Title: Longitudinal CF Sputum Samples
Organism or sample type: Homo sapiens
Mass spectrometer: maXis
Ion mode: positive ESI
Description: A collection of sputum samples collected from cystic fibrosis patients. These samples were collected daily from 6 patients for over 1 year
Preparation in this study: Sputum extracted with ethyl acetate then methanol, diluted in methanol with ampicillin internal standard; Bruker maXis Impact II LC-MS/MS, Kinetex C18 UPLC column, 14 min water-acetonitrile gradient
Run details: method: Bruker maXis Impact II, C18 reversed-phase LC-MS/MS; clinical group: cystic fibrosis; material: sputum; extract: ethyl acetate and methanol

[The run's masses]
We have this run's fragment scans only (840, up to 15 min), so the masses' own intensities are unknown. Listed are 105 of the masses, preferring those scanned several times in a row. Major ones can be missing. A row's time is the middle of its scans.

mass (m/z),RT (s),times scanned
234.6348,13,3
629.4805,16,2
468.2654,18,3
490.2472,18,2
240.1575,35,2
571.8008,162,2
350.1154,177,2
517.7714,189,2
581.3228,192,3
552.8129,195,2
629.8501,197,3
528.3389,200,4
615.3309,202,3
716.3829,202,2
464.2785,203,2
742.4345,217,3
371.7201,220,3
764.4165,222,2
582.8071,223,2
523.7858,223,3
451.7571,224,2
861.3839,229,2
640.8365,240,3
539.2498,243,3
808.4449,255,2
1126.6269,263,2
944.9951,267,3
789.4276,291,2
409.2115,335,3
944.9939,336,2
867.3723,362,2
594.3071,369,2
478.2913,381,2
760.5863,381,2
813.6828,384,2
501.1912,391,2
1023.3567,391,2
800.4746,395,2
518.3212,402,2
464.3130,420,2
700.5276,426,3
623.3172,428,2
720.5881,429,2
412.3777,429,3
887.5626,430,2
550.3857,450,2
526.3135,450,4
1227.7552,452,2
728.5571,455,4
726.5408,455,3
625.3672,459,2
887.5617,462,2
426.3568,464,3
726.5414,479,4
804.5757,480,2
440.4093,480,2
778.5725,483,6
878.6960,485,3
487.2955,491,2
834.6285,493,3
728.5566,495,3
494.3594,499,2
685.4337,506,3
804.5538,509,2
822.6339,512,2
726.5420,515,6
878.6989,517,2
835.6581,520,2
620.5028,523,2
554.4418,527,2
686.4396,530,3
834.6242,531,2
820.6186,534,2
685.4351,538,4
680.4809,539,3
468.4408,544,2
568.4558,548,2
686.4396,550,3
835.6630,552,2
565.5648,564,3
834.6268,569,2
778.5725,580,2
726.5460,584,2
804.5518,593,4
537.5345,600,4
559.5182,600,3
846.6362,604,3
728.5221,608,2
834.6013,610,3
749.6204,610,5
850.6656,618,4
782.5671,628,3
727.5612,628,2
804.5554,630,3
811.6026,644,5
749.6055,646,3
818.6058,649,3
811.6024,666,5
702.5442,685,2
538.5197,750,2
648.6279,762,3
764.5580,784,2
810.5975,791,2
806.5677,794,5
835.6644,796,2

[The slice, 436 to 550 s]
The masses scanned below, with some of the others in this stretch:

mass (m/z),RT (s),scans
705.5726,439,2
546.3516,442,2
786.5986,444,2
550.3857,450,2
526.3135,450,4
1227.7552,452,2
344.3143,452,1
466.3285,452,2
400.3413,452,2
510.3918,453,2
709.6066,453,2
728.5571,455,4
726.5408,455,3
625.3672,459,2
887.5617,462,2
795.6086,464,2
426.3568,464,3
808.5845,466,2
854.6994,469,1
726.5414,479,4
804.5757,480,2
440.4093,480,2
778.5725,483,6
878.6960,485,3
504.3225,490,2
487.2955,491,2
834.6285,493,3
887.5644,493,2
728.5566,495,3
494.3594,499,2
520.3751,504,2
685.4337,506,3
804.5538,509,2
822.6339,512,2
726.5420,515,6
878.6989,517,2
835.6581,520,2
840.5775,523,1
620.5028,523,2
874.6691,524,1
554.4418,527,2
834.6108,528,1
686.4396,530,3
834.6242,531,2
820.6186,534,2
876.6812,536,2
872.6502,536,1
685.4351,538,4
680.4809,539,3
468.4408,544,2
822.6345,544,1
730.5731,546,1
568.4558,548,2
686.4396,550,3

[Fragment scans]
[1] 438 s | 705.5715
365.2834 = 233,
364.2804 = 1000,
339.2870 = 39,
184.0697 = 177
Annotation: Best ion formula, uncertain: C40H78N2NaO6+.

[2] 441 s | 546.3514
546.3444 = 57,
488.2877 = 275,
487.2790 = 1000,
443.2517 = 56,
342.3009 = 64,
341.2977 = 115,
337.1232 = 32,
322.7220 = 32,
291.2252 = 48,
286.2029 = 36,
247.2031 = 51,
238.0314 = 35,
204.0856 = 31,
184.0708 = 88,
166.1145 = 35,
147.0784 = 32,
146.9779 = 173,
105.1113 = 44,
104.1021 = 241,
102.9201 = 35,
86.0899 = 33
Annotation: [M+Na]+ of C26H54NO7P. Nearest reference: LPC 18:0; the fit is partial. (lysophosphatidylcholine).
Assigned peaks:
  443.2517 = C21H41NaO6P+
  487.2790 = C23H45NaO7P+ (C3H9N lost)

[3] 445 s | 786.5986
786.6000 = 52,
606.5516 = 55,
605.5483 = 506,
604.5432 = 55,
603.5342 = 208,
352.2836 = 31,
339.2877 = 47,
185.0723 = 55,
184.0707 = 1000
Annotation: Level 3: PC 36:2 | C44H84NO8P | [M+H]+. Only the total of carbons and double bonds is known.
Assigned peaks:
  339.2877 = C21H39O3+
  603.5342 = C39H71O4+
  605.5483 = C39H73O4+
  786.6000 = C44H85NO8P+ precursor

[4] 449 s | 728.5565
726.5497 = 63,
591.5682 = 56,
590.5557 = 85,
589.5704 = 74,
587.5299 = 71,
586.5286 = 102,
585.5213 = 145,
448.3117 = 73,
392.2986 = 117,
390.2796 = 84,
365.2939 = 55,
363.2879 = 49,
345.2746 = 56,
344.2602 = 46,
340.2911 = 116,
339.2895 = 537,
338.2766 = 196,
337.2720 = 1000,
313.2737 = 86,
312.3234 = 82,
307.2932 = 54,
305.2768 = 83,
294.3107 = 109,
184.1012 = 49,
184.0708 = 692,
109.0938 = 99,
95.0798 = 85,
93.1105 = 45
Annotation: The ion is C41H79NO7P+. Likely class: Glycerophospholipids.
Assigned peaks:
  312.3234 = C20H42NO+
  313.2737 = C19H37O3+
  337.2720 = C21H37O3+
  339.2895 = C21H39O3+
  344.2602 = C22H34NO2+
  363.2879 = C23H39O3+
  390.2796 = C27H36NO+
  585.5213 = C39H69O3+
  586.5286 = C35H73NO3P+
  591.5682 = C39H75O3+

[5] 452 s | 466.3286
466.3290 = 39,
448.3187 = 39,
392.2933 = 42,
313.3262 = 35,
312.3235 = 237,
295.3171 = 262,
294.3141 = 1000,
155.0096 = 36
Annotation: Ion C23H49NO6P+, likely [M+H]+ of C23H48NO6P; structure open. Likely class: Glycerophospholipids.
Possible structures for C23H48NO6P [M+H]+ (probability):
  0.09 CCCCCCCCC=CCCCCCCCCNCCOP(=O)(O)OCC(O)CO (in silico)
  0.91 none of these
Assigned peaks:
  294.3141 = C20H40N+
  312.3235 = C20H42NO+
  392.2933 = C20H43NO4P+ (C3H6O2 lost)
  466.3290 = C23H49NO6P+ precursor

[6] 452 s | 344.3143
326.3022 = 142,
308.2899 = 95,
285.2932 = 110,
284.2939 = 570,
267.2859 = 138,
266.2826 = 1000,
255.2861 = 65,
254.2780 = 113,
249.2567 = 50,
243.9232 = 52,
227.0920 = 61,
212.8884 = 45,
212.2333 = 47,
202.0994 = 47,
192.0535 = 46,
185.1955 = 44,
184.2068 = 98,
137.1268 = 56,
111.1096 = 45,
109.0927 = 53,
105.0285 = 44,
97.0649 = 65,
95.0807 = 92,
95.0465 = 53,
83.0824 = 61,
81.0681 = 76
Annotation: Best ion formula, uncertain: C20H42NO3+. The call may need more than this one scan.
Possible structures for C20H41NO3 [M+H]+ (probability):
  0.12 N,N-bis(2-hydroxyethyl)hexadecanamide, CCCCCCCCCCCCCCCC(=O)N(CCO)CCO
  0.03 2-(2-hydroxyethylamino)ethyl hexadecanoate, CCCCCCCCCCCCCCCC(=O)OCCNCCO (in silico)
  0.85 none of these
Assigned peaks:
  97.0649 = C6H9O+
  184.2068 = C12H26N+
  249.2567 = C18H33+
  266.2826 = C18H36N+ (C2H6O3 lost)
  284.2939 = C18H38NO+ (C2H4O2 lost)
  326.3022 = C20H40NO2+ (H2O lost)

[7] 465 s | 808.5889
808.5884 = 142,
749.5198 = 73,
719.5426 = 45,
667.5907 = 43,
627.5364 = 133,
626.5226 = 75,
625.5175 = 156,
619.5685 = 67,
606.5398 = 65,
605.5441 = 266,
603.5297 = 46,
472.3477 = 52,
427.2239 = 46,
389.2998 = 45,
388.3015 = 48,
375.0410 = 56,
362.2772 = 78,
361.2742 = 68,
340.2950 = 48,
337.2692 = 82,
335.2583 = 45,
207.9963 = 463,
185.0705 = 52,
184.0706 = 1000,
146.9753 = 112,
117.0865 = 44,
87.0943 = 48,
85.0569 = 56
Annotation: Best ion formula, uncertain: C44H84NNaO8P+. This ion alone may not settle the call.
Assigned peaks:
  207.9963 = C3H8NNaO6P+
  335.2583 = C21H35O3+
  337.2692 = C19H38NaO3+
  340.2950 = C22H39NNa+
  361.2742 = C23H37O3+
  389.2998 = C23H42NaO3+
  472.3477 = C24H52NNaO4P+
  619.5685 = C40H75O4+
  808.5884 = C44H84NNaO8P+ precursor

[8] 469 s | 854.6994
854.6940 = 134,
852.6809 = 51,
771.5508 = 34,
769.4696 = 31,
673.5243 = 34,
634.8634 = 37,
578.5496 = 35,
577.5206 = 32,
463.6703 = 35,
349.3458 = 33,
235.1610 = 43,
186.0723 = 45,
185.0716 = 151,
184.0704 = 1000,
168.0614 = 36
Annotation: Best ion formula, uncertain: C50H97NO7P+.

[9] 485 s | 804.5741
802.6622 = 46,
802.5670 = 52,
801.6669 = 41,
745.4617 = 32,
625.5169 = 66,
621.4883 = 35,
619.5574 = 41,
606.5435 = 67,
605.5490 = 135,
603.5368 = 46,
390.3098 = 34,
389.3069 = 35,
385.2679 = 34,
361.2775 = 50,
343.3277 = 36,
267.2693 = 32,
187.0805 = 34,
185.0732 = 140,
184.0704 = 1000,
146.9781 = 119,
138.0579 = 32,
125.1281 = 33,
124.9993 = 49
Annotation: Best ion formula, uncertain: C43H83NO10P+.

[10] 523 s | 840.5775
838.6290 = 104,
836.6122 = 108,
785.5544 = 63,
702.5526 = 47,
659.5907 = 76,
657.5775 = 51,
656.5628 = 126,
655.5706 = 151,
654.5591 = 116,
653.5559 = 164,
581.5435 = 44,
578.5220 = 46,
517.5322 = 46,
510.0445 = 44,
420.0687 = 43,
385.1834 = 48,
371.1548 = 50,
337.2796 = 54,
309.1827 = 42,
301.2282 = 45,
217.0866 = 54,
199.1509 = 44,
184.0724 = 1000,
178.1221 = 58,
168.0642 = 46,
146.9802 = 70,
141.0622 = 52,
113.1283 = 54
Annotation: Tentatively the lipid PS 40:4 (C46H82NO10P, [M+H]+). This scan alone may not settle the call.
Assigned peaks:
  168.0642 = C8H10NO3+
  178.1221 = C11H16NO+
  217.0866 = C13H13O3+
  517.5322 = C36H69O+
  578.5220 = C33H73NO4P+
  656.5628 = C42H74NO4+

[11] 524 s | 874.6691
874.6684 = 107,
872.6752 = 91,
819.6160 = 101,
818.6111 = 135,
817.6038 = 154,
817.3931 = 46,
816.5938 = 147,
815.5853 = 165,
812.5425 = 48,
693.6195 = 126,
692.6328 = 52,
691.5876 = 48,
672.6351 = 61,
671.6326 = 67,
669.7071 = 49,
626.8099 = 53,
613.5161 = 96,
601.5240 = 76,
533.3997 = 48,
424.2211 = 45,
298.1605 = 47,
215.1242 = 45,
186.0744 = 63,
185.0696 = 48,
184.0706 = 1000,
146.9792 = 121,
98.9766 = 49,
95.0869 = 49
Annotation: Best ion formula, uncertain: C52H93NO7P+.

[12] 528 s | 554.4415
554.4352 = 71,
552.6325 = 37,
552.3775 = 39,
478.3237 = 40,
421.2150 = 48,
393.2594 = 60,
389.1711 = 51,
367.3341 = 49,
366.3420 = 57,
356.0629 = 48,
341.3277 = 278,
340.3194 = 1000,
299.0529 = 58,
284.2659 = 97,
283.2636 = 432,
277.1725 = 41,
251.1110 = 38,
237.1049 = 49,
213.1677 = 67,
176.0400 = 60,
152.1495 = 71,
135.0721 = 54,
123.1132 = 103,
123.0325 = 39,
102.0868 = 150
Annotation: The ion is C32H60NO6+. This scan alone may not settle the call.
Assigned peaks:
  283.2636 = C18H35O2+
  340.3194 = C21H42NO2+
  554.4352 = C32H60NO6+ precursor

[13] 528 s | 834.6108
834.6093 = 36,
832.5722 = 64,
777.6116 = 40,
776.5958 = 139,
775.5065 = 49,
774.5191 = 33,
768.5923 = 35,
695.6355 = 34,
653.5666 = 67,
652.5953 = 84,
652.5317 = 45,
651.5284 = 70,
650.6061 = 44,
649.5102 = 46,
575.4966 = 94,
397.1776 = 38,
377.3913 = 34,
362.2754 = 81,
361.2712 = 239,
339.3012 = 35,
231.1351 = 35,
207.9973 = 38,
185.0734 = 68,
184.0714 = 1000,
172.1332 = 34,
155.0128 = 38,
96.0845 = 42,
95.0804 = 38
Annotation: Best ion formula, uncertain: C47H90KNO6P+. This ion alone may not settle the call.
Assigned peaks:
  361.2712 = C23H37O3+
  834.6093 = C47H90KNO6P+ precursor

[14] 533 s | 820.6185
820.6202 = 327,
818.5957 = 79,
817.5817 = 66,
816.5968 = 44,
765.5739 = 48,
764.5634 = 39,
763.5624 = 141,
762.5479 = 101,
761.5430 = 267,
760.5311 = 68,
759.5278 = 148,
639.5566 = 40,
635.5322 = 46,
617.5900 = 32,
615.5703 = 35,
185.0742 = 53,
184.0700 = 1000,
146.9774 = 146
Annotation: The ion is C48H87NO7P+. This scan alone may not settle the call.

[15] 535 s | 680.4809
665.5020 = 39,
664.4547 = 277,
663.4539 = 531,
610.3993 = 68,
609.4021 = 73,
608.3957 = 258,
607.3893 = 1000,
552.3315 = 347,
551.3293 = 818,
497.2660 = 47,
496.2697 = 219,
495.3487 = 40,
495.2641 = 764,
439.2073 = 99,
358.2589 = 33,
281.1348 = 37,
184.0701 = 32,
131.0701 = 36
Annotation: [M+NH4]+ of C42H63O4P; probably Tris(2,4-di-tert-butylphenyl)phosphate, CC(C)(C)c1ccc(OP(=O)(Oc2ccc(C(C)(C)C)cc2C(C)(C)C)Oc2ccc(C(C)(C)C)cc2C(C)(C)C)c(C(C)(C)C)c1 or a near isomer. Likely class: Organic phosphoric acids and derivatives.
Possible structures for C42H63O4P [M+NH4]+ (probability):
  0.40 Tris(2,4-di-tert-butylphenyl)phosphate, CC(C)(C)c1ccc(OP(=O)(Oc2ccc(C(C)(C)C)cc2C(C)(C)C)Oc2ccc(C(C)(C)C)cc2C(C)(C)C)c(C(C)(C)C)c1
  0.60 none of these
Assigned peaks:
  495.2641 = C30H40O4P+
  551.3293 = C34H48O4P+
  607.3893 = C38H56O4P+ (C4H11N lost)
  609.4021 = C38H58O4P+ (C4H9N lost)
  663.4539 = C42H64O4P+ (NH3 lost)

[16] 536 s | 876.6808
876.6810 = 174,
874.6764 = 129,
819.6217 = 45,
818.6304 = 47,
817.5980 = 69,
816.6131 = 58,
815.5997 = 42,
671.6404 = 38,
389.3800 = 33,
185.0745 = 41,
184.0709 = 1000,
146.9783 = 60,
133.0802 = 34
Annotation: Best ion formula, uncertain: C50H96NNaO7P+.
Assigned peaks:
  818.6304 = C47H90NNaO6P+ (C3H6O lost)
  819.6217 = C47H89NaO7P+ (C3H7N lost)

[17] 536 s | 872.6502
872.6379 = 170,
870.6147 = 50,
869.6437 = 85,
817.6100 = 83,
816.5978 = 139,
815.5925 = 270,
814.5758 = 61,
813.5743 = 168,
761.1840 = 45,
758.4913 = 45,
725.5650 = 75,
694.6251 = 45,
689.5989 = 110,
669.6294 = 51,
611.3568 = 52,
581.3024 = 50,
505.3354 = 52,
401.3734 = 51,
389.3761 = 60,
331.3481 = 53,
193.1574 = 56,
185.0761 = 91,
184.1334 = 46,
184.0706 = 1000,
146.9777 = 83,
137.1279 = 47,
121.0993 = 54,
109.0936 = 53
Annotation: Best ion formula, uncertain: C52H91NO7P+.

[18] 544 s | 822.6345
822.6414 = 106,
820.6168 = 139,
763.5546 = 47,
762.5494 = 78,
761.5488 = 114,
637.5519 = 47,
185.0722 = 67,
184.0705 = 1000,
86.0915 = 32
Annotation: The ion is C48H89NO7P+. This scan alone may not settle the call.

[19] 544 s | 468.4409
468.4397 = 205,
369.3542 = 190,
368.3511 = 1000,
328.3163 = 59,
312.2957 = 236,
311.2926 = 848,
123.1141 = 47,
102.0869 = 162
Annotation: Tentatively CCCCCCCCCCCCCCCCCC(=O)OCCN1C(C)(C)CC(O)CC1(C)C or a related isomer (C29H57NO3, [M+H]+). Likely class: Fatty Acyls. This scan alone may not settle the call.
Assigned peaks:
  311.2926 = C20H39O2+
  368.3511 = C23H46NO2+
  468.4397 = C29H58NO3+ precursor

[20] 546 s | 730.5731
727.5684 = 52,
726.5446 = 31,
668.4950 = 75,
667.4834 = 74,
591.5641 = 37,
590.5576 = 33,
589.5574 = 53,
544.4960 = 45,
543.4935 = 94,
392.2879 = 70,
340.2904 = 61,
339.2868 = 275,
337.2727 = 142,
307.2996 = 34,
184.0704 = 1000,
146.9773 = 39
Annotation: The ion is C41H81NO7P+.

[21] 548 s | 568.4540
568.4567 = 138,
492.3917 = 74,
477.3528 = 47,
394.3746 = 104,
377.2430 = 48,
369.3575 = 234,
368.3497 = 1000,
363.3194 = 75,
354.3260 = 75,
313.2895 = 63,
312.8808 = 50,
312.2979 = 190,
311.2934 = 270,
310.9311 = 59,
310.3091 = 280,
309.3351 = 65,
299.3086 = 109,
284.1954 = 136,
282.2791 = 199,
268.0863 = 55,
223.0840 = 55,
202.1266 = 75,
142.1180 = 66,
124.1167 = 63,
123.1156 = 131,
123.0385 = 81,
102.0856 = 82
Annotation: Ion C33H62NO6+, likely [M+H]+ of C33H61NO6; structure open. This scan alone may not settle the call.
Possible structures for C33H61NO6 [M+H]+ (probability):
  0.15 CCCCCCCCCCCCCCCCCC(=O)OCCN1C(C)(C)CC(OC(=O)CCC(=O)O)CC1(C)C (in silico)
  0.85 none of these
Assigned peaks:
  123.1156 = C9H15+
  282.2791 = C18H36NO+
  310.3091 = C20H40NO+
  311.2934 = C20H39O2+
  368.3497 = C23H46NO2+
  568.4567 = C33H62NO6+ precursor

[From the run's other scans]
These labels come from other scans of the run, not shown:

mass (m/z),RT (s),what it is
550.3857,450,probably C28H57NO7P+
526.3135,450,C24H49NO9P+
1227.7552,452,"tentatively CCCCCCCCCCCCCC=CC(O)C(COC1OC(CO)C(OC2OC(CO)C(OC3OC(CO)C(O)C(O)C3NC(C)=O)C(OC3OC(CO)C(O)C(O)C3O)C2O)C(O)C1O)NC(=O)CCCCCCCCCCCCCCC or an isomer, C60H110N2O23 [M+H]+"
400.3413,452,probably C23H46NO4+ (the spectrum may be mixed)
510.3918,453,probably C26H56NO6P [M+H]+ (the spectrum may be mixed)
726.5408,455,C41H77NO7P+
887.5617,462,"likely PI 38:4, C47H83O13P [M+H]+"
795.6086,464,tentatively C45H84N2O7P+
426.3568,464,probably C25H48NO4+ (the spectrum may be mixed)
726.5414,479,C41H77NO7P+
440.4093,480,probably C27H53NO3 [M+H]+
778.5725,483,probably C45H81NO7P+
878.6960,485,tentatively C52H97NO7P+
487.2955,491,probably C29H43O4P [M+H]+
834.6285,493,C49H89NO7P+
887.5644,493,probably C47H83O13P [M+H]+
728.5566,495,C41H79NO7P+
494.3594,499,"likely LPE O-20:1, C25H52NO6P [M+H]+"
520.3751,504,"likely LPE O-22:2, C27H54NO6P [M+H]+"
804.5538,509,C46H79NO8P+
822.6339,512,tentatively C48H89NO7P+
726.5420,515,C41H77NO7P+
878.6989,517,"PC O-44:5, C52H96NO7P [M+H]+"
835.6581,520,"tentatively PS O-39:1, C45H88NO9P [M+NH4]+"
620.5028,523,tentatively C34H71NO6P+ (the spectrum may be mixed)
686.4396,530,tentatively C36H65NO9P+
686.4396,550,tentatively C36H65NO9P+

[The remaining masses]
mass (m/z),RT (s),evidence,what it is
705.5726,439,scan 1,tentatively C40H78N2NaO6+
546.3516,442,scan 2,"tentatively LPC 18:0 or an isomer, C26H54NO7P [M+Na]+"
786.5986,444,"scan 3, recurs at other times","PC 36:2, C44H84NO8P [M+H]+ (perhaps background, or a peak's tail)"
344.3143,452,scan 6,tentatively C20H42NO3+
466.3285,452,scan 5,probably C23H48NO6P [M+H]+
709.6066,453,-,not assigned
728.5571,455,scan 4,C41H79NO7P+
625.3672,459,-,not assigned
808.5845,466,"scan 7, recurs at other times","tentatively C44H84NNaO8P+ (perhaps background, or a peak's tail)"
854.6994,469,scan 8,tentatively C50H97NO7P+
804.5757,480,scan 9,tentatively C43H83NO10P+
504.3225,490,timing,probably [M+NH4]+ of the molecule that gives 487.2955 (C29H43O4P)
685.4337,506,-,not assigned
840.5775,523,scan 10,"tentatively PS 40:4, C46H82NO10P [M+H]+"
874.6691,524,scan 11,tentatively C52H93NO7P+
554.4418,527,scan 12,probably C32H60NO6+
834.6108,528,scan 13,tentatively C47H90KNO6P+
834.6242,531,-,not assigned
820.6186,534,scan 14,probably C48H87NO7P+
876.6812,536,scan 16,tentatively C50H96NNaO7P+
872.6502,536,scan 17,tentatively C52H91NO7P+
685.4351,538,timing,"probably [M+Na]+ of the molecule that gives 680.4809 (likely Tris(2,4-di-tert-butylphenyl)phosphate or an isomer), usually a lab contaminant"
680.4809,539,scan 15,"likely Tris(2,4-di-tert-butylphenyl)phosphate or an isomer, C42H63O4P [M+NH4]+, usually a lab contaminant"
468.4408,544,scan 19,"tentatively CCCCCCCCCCCCCCCCCC(=O)OCCN1C(C)(C)CC(O)CC1(C)C or an isomer, C29H57NO3 [M+H]+, usually a lab contaminant"
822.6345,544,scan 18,probably C48H89NO7P+
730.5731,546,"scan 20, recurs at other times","probably C41H81NO7P+ (perhaps background, or a peak's tail)"
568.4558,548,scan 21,probably C33H61NO6 [M+H]+

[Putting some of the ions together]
- At 491 s, 2 masses probably come from one molecule, C29H43O4P: 487.2955 [M+H]+ and 504.3225 [M+NH4]+.
- At 539 s, 2 masses probably come from one molecule, likely Tris(2,4-di-tert-butylphenyl)phosphate or an isomer (C42H63O4P), usually a lab contaminant: 680.4809 [M+NH4]+ and 685.4351 [M+Na]+.